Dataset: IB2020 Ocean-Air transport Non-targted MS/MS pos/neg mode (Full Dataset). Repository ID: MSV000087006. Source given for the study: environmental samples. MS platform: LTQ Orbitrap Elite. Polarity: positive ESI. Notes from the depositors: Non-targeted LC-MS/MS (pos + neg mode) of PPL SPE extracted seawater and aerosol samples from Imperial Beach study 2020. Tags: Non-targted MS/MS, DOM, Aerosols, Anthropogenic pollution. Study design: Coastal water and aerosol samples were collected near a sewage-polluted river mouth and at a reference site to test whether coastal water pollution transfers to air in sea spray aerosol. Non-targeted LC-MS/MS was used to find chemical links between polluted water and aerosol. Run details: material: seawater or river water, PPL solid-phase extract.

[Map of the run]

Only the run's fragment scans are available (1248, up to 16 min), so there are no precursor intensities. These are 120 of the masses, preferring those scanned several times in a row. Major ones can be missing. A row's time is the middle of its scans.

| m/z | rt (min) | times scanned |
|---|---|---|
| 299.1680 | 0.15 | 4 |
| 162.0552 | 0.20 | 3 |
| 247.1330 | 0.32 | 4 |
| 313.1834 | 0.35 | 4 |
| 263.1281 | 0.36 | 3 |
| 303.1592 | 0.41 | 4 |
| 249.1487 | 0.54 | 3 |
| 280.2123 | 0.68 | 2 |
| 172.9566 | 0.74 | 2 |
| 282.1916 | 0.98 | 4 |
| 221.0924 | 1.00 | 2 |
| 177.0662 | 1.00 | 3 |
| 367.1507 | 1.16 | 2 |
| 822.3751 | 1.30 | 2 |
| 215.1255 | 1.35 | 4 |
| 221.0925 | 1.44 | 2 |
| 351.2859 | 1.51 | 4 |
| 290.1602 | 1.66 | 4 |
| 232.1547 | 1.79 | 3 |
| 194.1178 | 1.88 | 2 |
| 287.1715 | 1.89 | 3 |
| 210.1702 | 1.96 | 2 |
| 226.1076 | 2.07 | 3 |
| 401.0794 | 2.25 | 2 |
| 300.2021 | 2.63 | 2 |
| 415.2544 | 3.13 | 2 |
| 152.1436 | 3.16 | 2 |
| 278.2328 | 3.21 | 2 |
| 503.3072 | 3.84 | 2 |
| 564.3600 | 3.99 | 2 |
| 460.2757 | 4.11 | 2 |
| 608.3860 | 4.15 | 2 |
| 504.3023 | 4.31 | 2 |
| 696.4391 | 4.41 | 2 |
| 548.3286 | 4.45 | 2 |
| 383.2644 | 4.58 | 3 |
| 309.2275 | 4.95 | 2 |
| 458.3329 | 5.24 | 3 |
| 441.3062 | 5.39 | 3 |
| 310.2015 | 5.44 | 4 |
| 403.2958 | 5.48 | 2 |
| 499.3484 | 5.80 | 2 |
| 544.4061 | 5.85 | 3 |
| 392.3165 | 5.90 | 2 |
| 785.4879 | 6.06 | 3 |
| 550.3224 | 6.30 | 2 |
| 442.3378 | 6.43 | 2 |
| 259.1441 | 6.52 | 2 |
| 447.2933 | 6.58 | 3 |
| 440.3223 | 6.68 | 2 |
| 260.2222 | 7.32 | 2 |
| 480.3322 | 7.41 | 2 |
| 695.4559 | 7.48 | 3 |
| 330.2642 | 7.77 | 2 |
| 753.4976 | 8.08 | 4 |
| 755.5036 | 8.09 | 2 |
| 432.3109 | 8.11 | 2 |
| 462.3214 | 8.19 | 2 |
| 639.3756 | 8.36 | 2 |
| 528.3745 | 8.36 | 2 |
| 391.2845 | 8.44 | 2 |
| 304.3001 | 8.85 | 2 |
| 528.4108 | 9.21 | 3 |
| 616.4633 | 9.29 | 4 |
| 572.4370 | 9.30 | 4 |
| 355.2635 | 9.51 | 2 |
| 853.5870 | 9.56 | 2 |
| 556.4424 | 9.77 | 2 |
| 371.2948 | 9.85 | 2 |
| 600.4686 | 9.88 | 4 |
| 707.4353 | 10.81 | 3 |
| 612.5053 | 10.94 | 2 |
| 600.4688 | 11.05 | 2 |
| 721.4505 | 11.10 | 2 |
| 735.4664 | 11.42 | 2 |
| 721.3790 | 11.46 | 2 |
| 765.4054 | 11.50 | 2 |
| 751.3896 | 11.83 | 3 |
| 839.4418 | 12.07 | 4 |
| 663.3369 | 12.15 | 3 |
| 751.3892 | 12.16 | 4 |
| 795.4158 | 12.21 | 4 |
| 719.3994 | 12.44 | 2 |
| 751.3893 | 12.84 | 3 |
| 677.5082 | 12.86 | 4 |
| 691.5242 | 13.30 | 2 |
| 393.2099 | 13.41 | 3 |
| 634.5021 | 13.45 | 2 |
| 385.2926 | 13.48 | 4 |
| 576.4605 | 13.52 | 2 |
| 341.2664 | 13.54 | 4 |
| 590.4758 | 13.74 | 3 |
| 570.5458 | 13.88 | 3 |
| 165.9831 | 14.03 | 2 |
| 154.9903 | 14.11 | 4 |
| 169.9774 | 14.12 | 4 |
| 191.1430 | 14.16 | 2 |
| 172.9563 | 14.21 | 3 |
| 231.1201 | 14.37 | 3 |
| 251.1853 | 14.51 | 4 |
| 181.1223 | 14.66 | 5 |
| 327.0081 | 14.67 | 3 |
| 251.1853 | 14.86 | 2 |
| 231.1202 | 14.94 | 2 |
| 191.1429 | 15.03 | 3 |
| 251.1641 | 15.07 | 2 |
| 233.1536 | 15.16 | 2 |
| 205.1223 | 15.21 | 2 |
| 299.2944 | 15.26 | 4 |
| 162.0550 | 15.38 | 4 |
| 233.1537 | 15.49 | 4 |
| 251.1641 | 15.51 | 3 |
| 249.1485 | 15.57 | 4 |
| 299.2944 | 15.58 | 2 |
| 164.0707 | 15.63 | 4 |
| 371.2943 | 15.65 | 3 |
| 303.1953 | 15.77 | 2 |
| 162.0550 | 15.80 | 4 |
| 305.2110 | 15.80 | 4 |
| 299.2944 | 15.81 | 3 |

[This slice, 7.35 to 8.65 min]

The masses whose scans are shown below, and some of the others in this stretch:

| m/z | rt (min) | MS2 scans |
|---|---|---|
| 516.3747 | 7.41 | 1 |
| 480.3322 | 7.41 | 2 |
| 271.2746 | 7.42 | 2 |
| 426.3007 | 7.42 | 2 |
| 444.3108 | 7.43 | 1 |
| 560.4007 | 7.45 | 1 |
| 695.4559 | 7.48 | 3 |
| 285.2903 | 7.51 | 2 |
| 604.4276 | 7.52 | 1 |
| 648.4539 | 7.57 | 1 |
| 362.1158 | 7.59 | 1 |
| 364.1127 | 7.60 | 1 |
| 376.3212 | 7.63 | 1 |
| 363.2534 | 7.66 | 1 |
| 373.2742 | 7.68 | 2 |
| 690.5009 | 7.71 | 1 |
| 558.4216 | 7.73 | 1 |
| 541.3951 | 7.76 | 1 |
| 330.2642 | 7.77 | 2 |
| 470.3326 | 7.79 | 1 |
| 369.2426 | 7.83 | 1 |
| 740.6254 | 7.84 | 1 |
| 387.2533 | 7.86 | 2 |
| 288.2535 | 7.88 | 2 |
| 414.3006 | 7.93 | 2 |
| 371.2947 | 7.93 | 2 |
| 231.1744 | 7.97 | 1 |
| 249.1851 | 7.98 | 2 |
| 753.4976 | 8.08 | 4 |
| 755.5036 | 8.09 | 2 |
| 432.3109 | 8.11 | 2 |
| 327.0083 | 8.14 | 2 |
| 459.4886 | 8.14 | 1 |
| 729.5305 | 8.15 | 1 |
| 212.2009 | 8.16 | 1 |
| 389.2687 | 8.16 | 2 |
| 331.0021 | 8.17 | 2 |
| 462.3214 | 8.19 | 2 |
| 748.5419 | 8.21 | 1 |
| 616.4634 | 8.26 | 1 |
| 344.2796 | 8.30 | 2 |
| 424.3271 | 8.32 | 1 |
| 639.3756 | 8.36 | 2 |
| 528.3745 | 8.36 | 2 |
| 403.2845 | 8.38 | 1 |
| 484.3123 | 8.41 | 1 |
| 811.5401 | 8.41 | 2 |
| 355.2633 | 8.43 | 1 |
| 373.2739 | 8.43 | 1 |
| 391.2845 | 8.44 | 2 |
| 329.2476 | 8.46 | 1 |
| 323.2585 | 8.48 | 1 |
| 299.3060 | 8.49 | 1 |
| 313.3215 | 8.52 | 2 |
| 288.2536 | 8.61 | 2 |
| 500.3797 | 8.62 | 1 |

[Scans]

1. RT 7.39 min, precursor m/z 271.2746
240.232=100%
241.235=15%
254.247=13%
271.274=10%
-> Ion C16H35N2O+, likely [M+H]+ of C16H34N2O; structure open.
Fragment ions: m/z 271.274 precursor | m/z 254.247 C16H32NO+ (NH3 lost) | m/z 240.232 C15H30NO+ (CH5N lost)

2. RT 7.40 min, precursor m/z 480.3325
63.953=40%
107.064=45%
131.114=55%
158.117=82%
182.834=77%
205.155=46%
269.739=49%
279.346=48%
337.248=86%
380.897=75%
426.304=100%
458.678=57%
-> Tentative composition C27H46NO6+.

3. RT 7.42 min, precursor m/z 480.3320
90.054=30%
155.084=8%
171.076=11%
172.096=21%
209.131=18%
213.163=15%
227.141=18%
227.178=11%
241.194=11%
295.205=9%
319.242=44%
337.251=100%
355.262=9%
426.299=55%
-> [M+H]+ of C27H45NO6; probably Ala-CA, CC(NC(=O)CCC(C)C1CCC2C3C(O)CC4CC(O)CCC4(C)C3CC(O)C12C)C(=O)O or a near isomer. Likely class: Steroids and steroid derivatives.
Fragment ions: m/z 426.299 C27H40NO3+ (3 H2O lost) | m/z 355.262 C24H35O2+ | m/z 337.251 C24H33O+ | m/z 241.194 C18H25+ | m/z 227.178 C17H23+ | m/z 227.141 C16H19O+ | m/z 213.163 C16H21+ | m/z 209.131 C16H17+ | m/z 172.096 C8H14NO3+ | m/z 90.054 C3H8NO2+
Structure candidates for C27H45NO6 [M+H]+, most likely first: Ala-CA, CC(NC(=O)CCC(C)C1CCC2C3C(O)CC4CC(O)CCC4(C)C3CC(O)C12C)C(=O)O, p=16% | CC(CCC(=O)NCCC(=O)O)C1CCC2C3C(O)CC4CC(O)CCC4(C)C3CC(O)C12C, p=3% | something else, p=81%

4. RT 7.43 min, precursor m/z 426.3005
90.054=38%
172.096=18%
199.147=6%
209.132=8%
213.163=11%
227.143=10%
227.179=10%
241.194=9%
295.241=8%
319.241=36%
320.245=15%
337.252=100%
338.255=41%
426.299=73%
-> Composition C27H40NO3+; not identified further. Likely class: Steroids and steroid derivatives.
Fragment ions: m/z 426.299 precursor | m/z 337.252 C24H33O+ (C3H7NO2 lost) | m/z 319.241 C24H31+ | m/z 295.241 C22H31+ | m/z 241.194 C18H25+ | m/z 227.179 C17H23+ | m/z 227.143 C16H19O+ | m/z 213.163 C16H21+ | m/z 209.132 C16H17+ | m/z 199.147 C15H19+ | m/z 172.096 C8H14NO3+ | m/z 90.054 C3H8NO2+

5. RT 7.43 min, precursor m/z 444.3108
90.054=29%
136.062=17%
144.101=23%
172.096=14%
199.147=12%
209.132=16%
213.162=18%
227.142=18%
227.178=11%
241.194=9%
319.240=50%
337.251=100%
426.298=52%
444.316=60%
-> Neutral losses: H2O to 426.298. Fragments with one fitting formula: 172.096 C8H14NO3+, 144.101 C7H14NO2+, 136.062 C5H6N5+, 90.054 C3H8NO2+.

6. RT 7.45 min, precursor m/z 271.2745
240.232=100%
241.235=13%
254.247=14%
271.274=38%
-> Ion C16H35N2O+, likely [M+H]+ of C16H34N2O; structure open.
Fragment ions: m/z 271.274 precursor | m/z 254.247 C16H32NO+ (NH3 lost) | m/z 240.232 C15H30NO+ (CH5N lost)

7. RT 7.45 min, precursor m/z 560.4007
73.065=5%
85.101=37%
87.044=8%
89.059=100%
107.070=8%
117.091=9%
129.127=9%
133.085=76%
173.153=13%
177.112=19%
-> [M+NH4]+ of C26H54O11; best candidate, uncertain: CCCCCCOCCOCCOCCOCCOCCOCCOCCOCCOCCOCCO. Likely class: Organooxygen compounds.
Fragment ions: m/z 177.112 C8H17O4+ | m/z 173.153 C10H21O2+ | m/z 133.085 C6H13O3+ | m/z 129.127 C8H17O+ | m/z 117.091 C6H13O2+ | m/z 107.070 C4H11O3+ | m/z 89.059 C4H9O2+ | m/z 87.044 C4H7O2+ | m/z 85.101 C6H13+ | m/z 73.065 C4H9O+
Structure candidates for C26H54O11 [M+NH4]+, most likely first: CCCCCCOCCOCCOCCOCCOCCOCCOCCOCCOCCOCCO, p=52% | CCC(C)CCOCCOCCOCCOCCOCCOCCOCCOCCOCCOCCO (in silico), p=3% | something else, p=45%

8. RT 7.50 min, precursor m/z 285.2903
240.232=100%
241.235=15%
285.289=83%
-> Ion C17H37N2O+, likely [M+H]+ of C17H36N2O; structure open.
Fragment ions: m/z 285.289 precursor | m/z 240.232 C15H30NO+ (C2H7N lost)
Structure candidates for C17H36N2O [M+H]+, most likely first: N-[3-(Dimethylamino)propyl]dodecanamide, CCCCCCCCCCCC(=O)NCCCN(C)C, p=40% | N-[2-(dimethylamino)ethyl]tridecanamide, CCCCCCCCCCCCC(=O)NCCN(C)C, p=6% | N-[3-(ethylamino)propyl]dodecanamide, CCCCCCCCCCCC(=O)NCCCNCC, p=5% | something else, p=49%

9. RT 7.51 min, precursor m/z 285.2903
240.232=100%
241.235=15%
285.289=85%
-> Ion C17H37N2O+, likely [M+H]+ of C17H36N2O; structure open.
Fragment ions: m/z 285.289 precursor | m/z 240.232 C15H30NO+ (C2H7N lost)
Structure candidates for C17H36N2O [M+H]+, most likely first: N-[3-(Dimethylamino)propyl]dodecanamide, CCCCCCCCCCCC(=O)NCCCN(C)C, p=40% | N-[2-(dimethylamino)ethyl]tridecanamide, CCCCCCCCCCCCC(=O)NCCN(C)C, p=6% | N-[3-(ethylamino)propyl]dodecanamide, CCCCCCCCCCCC(=O)NCCCNCC, p=4% | something else, p=50%

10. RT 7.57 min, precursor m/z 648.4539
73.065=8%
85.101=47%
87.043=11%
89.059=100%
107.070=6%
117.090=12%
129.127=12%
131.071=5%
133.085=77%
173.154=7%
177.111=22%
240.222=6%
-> [M+NH4]+ of C30H62O13; best candidate, uncertain: CCCCCCOCCOCCOCCOCCOCCOCCOCCOCCOCCOCCOCCOCCO. Likely class: Organooxygen compounds.
Fragment ions: m/z 177.111 C8H17O4+ | m/z 133.085 C6H13O3+ | m/z 131.071 C6H11O3+ | m/z 129.127 C8H17O+ | m/z 117.090 C6H13O2+ | m/z 107.070 C4H11O3+ | m/z 89.059 C4H9O2+ | m/z 87.043 C4H7O2+ | m/z 85.101 C6H13+ | m/z 73.065 C4H9O+
Structure candidates for C30H62O13 [M+NH4]+, most likely first: CCCCCCOCCOCCOCCOCCOCCOCCOCCOCCOCCOCCOCCOCCO, p=53% | CCC(C)CCOCCOCCOCCOCCOCCOCCOCCOCCOCCOCCOCCOCCO (in silico), p=3% | something else, p=44%

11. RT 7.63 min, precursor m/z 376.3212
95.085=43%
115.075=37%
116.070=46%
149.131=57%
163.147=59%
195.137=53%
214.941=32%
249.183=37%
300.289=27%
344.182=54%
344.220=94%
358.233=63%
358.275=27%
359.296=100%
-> Tentative composition C24H42NO2+.

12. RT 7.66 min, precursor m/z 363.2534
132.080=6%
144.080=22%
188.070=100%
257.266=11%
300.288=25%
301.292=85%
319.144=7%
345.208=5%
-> Fragments with one fitting formula: 144.080 C10H10N+, 132.080 C9H10N+.

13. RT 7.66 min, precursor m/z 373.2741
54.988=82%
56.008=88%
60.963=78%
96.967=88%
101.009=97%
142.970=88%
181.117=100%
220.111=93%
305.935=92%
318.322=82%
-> Tentative composition C24H37O3+. A better scan would help confirm this.

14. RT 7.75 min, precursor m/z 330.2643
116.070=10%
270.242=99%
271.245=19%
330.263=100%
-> Composition C18H36NO4+; not identified further.
Fragment ions: m/z 330.263 precursor | m/z 270.242 C16H32NO2+ (C2H4O2 lost) | m/z 116.070 C5H10NO2+
Structure candidates for C18H35NO4 [M+H]+, most likely first: 3-[2-carboxyethyl(dodecyl)amino]propanoic acid, CCCCCCCCCCCCN(CCC(=O)O)CCC(=O)O, p=11% | something else, p=89%

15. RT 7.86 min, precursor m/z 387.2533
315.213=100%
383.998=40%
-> Composition C24H35O4+; not identified further. A better scan would help confirm this.

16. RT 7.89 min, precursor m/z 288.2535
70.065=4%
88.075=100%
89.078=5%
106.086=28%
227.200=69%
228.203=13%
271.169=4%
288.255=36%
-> Tentatively Lauryl diethanolamide, CCCCCCCCCCCC(=O)N(CCO)CCO or a related isomer (C16H33NO3, [M+H]+). Likely class: Fatty Acyls.
Fragment ions: m/z 288.255 precursor | m/z 227.200 C14H27O2+ (C2H7NO lost) | m/z 106.086 C4H12NO2+ | m/z 88.075 C4H10NO+ | m/z 70.065 C4H8N+

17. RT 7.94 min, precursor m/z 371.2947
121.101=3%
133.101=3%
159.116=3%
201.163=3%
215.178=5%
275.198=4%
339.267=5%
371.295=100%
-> Composition C25H39O2+; not identified further.
Fragment ions: m/z 371.295 precursor | m/z 339.267 C24H35O+ (CH4O lost) | m/z 215.178 C16H23+ | m/z 201.163 C15H21+ | m/z 159.116 C12H15+ | m/z 133.101 C10H13+ | m/z 121.101 C9H13+

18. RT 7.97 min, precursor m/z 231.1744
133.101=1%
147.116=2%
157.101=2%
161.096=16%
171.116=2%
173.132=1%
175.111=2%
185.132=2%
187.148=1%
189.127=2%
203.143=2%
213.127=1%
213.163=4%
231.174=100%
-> Composition C16H23O+; not identified further.
Fragment ions: m/z 231.174 precursor | m/z 213.163 C16H21+ (H2O lost) | m/z 203.143 C14H19O+ (C2H4 lost) | m/z 189.127 C13H17O+ (C3H6 lost) | m/z 187.148 C14H19+ (C2H4O lost) | m/z 185.132 C14H17+ (C2H6O lost) | m/z 175.111 C12H15O+ (C4H8 lost) | m/z 173.132 C13H17+ (C3H6O lost) | m/z 171.116 C13H15+ (C3H8O lost) | m/z 161.096 C11H13O+ (C5H10 lost) | m/z 157.101 C12H13+ (C4H10O lost) | m/z 147.116 C11H15+ (C5H8O lost) | m/z 133.101 C10H13+ (C6H10O lost)

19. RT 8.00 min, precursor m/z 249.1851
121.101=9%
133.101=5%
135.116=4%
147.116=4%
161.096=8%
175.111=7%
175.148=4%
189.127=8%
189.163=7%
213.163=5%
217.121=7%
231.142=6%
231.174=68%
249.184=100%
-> Ion C16H25O2+, likely [M+H]+ of C16H24O2; structure open.
Fragment ions: m/z 249.184 precursor | m/z 231.174 C16H23O+ (H2O lost) | m/z 213.163 C16H21+ (2 H2O lost) | m/z 189.163 C14H21+ (C2H4O2 lost) | m/z 189.127 C13H17O+ (C3H8O lost) | m/z 175.148 C13H19+ (C3H6O2 lost) | m/z 175.111 C12H15O+ (C4H10O lost) | m/z 161.096 C11H13O+ (C5H12O lost) | m/z 147.116 C11H15+ | m/z 135.116 C10H15+ | m/z 133.101 C10H13+ | m/z 121.101 C9H13+
Structure candidates for C16H24O2 [M+H]+, most likely first: CC1=C2CC3CC(CO)C(C)C2(CC1=O)C3(C)C, p=7% | CCC12CCC3=C(C)C(=O)CCC3C1CCC2O, p=3% | C=C1CC2(C)CC3C(C(C)(C)O)CC(C)(C2=O)C13, p=3% | something else, p=87%

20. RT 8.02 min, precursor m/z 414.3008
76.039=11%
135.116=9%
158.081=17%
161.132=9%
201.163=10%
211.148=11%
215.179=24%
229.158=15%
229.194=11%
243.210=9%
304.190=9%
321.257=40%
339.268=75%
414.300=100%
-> Composition C26H40NO3+; not identified further. Likely class: Steroids and steroid derivatives.
Fragment ions: m/z 414.300 precursor | m/z 339.268 C24H35O+ (C2H5NO2 lost) | m/z 321.257 C24H33+ (C2H7NO3 lost) | m/z 304.190 C18H26NO3+ | m/z 243.210 C18H27+ | m/z 229.194 C17H25+ | m/z 229.158 C16H21O+ | m/z 215.179 C16H23+ | m/z 211.148 C16H19+ | m/z 201.163 C15H21+ | m/z 161.132 C12H17+ | m/z 158.081 C7H12NO3+ | m/z 135.116 C10H15+ | m/z 76.039 C2H6NO2+

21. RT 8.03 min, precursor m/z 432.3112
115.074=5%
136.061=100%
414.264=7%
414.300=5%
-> Fragments with one fitting formula: 136.061 C5H6N5+, 115.074 C6H11O2+.

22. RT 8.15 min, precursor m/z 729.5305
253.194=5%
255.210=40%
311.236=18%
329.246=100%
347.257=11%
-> Tentative composition C44H73O8+. Likely class: Steroids and steroid derivatives.
Fragment ions: m/z 347.257 C22H35O3+ | m/z 329.246 C22H33O2+ | m/z 311.236 C22H31O+ | m/z 255.210 C19H27+ | m/z 253.194 C19H25+
Structure candidates for C22H36O4 [2M+H]+, most likely first: Bis-nor-chenodeoxycholic-acid, CC(C(=O)O)C1CCC2C3C(O)CC4CC(O)CCC4(C)C3CCC12C, p=25% | Dinordeoxycholic acid, CC(C(=O)O)C1CCC2C3CCC4CC(O)CCC4(C)C3CC(O)C12C, p=9% | CC1CC2C(C(O)CC3CC(O)CCC32C)C2CCC(C(C)C(=O)O)C12, p=3% | something else, p=63%

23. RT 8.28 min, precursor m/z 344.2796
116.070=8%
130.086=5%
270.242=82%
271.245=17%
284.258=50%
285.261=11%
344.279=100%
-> Composition C19H38NO4+; not identified further. Likely class: Carboxylic acids and derivatives.
Fragment ions: m/z 344.279 precursor | m/z 284.258 C17H34NO2+ (C2H4O2 lost) | m/z 270.242 C16H32NO2+ (C3H6O2 lost) | m/z 130.086 C6H12NO2+ | m/z 116.070 C5H10NO2+

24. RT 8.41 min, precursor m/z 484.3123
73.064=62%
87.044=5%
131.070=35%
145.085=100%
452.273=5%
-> Ion C22H46NO10+, likely [M+NH4]+ of C22H42O10; structure open.
Fragment ions: m/z 145.085 C7H13O3+ | m/z 131.070 C6H11O3+ | m/z 87.044 C4H7O2+ | m/z 73.064 C4H9O+

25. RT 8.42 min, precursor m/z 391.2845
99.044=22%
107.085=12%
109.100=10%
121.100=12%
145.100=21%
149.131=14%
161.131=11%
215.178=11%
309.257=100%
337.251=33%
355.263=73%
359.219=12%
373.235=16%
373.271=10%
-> Ion C24H39O4+, likely [M+H]+ of C24H38O4; structure open. Likely class: Steroids and steroid derivatives.
Fragment ions: m/z 355.263 C24H35O2+ (2 H2O lost) | m/z 337.251 C24H33O+ (3 H2O lost) | m/z 309.257 C23H33+ | m/z 215.178 C16H23+ | m/z 161.131 C12H17+ | m/z 149.131 C11H17+ | m/z 145.100 C11H13+ | m/z 121.100 C9H13+ | m/z 109.100 C8H13+ | m/z 107.085 C8H11+ | m/z 99.044 C5H7O2+
Structure candidates for C24H38O4 [M+H]+, most likely first: 12-Ketolithocholic acid, CC(CCC(=O)O)C1CCC2C3CCC4CC(O)CCC4(C)C3CC(=O)C12C, p=14% | 7beta-Hydroxy-12-oxo-5beta-cholan-24-oic Acid, CC(CCC(=O)O)C1CCC2C3C(O)CC4CCCCC4(C)C3CC(=O)C12C, p=5% | CC(CC(O)C(=O)O)C1CCC2C3CCC4CCCCC4(C)C3CC(=O)C12C, p=3% | something else, p=78%

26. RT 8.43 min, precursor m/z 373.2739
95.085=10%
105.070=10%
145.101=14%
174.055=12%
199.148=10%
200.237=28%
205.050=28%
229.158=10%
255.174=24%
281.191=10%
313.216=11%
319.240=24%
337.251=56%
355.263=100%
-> Elutes with scan 25, and together they fit one molecule, C24H38O4, as [M+H]+ there and [M+H-H2O]+ here. The ion is then C24H37O3+.
Fragment ions: m/z 355.263 C24H35O2+ (H2O lost) | m/z 337.251 C24H33O+ (2 H2O lost) | m/z 319.240 C24H31+ (3 H2O lost) | m/z 255.174 C18H23O+ | m/z 229.158 C16H21O+ | m/z 199.148 C15H19+ | m/z 145.101 C11H13+ | m/z 105.070 C8H9+ | m/z 95.085 C7H11+

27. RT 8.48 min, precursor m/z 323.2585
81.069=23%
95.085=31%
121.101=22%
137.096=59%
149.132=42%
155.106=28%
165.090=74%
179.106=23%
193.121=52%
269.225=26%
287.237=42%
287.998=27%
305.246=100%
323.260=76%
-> Composition C20H35O3+; not identified further.
Fragment ions: m/z 323.260 precursor | m/z 305.246 C20H33O2+ (H2O lost) | m/z 269.225 C20H29+ (3 H2O lost) | m/z 193.121 C12H17O2+ | m/z 179.106 C11H15O2+ | m/z 165.090 C10H13O2+ | m/z 155.106 C9H15O2+ | m/z 149.132 C11H17+ | m/z 137.096 C9H13O+ | m/z 121.101 C9H13+ | m/z 95.085 C7H11+ | m/z 81.069 C6H9+

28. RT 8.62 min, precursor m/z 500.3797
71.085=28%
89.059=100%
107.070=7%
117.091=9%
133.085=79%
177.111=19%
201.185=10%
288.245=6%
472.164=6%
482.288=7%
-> Ion C24H54NO9+, likely [M+NH4]+ of C24H50O9; structure open. Likely class: Organooxygen compounds.
Fragment ions: m/z 201.185 C12H25O2+ | m/z 177.111 C8H17O4+ | m/z 133.085 C6H13O3+ | m/z 117.091 C6H13O2+ | m/z 107.070 C4H11O3+ | m/z 89.059 C4H9O2+ | m/z 71.085 C5H11+

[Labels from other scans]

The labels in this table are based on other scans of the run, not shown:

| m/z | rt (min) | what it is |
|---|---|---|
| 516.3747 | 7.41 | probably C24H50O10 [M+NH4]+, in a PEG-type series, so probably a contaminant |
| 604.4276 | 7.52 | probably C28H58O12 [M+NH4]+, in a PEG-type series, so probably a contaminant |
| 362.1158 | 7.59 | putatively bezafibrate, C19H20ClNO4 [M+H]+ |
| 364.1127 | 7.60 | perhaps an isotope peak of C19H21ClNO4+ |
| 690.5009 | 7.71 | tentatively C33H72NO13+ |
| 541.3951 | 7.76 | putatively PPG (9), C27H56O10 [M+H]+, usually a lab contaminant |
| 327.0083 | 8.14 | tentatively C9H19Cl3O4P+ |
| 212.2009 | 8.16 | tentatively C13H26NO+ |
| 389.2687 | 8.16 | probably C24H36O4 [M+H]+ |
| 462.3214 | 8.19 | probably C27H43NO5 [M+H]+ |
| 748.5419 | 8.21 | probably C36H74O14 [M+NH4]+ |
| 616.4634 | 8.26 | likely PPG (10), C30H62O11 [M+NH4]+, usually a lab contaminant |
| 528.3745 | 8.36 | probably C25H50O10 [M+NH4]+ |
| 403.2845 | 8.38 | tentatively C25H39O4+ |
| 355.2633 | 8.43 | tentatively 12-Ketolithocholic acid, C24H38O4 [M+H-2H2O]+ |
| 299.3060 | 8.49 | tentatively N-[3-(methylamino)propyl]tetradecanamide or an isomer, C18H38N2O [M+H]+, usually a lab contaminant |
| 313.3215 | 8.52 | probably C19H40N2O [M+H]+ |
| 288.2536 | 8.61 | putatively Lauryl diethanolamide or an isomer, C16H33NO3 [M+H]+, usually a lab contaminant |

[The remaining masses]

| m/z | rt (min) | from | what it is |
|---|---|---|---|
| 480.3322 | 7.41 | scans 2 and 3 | likely Ala-CA or an isomer, C27H45NO6 [M+H]+ |
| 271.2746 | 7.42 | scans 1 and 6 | probably C16H34N2O [M+H]+ |
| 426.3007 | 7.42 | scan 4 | C27H40NO3+ |
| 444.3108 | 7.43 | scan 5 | unassigned |
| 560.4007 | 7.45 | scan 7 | tentatively CCCCCCOCCOCCOCCOCCOCCOCCOCCOCCOCCOCCO, C26H54O11 [M+NH4]+, usually a lab contaminant |
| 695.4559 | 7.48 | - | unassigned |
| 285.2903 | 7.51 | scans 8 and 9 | probably C17H36N2O [M+H]+ |
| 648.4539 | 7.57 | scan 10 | tentatively CCCCCCOCCOCCOCCOCCOCCOCCOCCOCCOCCOCCOCCOCCO, C30H62O13 [M+NH4]+, usually a lab contaminant |
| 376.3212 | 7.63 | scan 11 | tentatively C24H42NO2+ |
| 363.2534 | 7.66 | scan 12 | unassigned |
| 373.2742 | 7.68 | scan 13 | tentatively C24H37O3+ |
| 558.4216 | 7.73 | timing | probably [M+NH4]+ of the molecule that gives 541.3951 (putatively PPG (9)), usually a lab contaminant |
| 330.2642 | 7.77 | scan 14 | C18H36NO4+ |
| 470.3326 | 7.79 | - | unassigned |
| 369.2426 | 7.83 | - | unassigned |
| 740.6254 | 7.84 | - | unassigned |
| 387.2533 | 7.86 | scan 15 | probably C24H35O4+ |
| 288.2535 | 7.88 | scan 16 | tentatively Lauryl diethanolamide or an isomer, C16H33NO3 [M+H]+, usually a lab contaminant |
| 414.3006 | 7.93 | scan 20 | C26H40NO3+ |
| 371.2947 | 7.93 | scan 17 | C25H39O2+ |
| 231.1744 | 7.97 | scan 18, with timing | probably [M+H-H2O]+ of the molecule that gives 249.1851 (C16H24O2) |
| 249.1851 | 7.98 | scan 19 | probably C16H24O2 [M+H]+ |
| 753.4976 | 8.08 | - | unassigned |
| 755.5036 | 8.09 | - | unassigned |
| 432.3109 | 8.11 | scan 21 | unassigned |
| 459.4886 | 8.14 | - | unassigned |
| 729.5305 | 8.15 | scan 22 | tentatively C44H73O8+ |
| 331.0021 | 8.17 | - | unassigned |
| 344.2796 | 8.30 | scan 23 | C19H38NO4+ |
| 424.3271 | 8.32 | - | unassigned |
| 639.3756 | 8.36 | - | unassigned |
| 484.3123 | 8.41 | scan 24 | probably C22H42O10 [M+NH4]+ |
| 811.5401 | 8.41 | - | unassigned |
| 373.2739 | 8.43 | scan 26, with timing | probably [M+H-H2O]+ of the molecule that gives 355.2633 (tentatively 12-Ketolithocholic acid) |
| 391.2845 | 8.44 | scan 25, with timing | probably [M+H]+ of the molecule that gives 355.2633 (tentatively 12-Ketolithocholic acid) |
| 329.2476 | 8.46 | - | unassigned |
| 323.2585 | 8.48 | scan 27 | C20H35O3+ |
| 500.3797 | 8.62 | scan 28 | probably C24H50O9 [M+NH4]+ |

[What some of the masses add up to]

- At 7.76 min, 2 masses probably come from one molecule, putatively PPG (9) (C27H56O10), usually a lab contaminant: 541.3951 [M+H]+ and 558.4216 [M+NH4]+.
- At 7.98 min, 2 masses probably come from one molecule, C16H24O2: 249.1851 [M+H]+ and 231.1744 [M+H-H2O]+.
- At 8.43 min, 3 masses probably come from one molecule, tentatively 12-Ketolithocholic acid (C24H38O4): 355.2633 [M+H-2H2O]+, 391.2845 [M+H]+ and 373.2739 [M+H-H2O]+.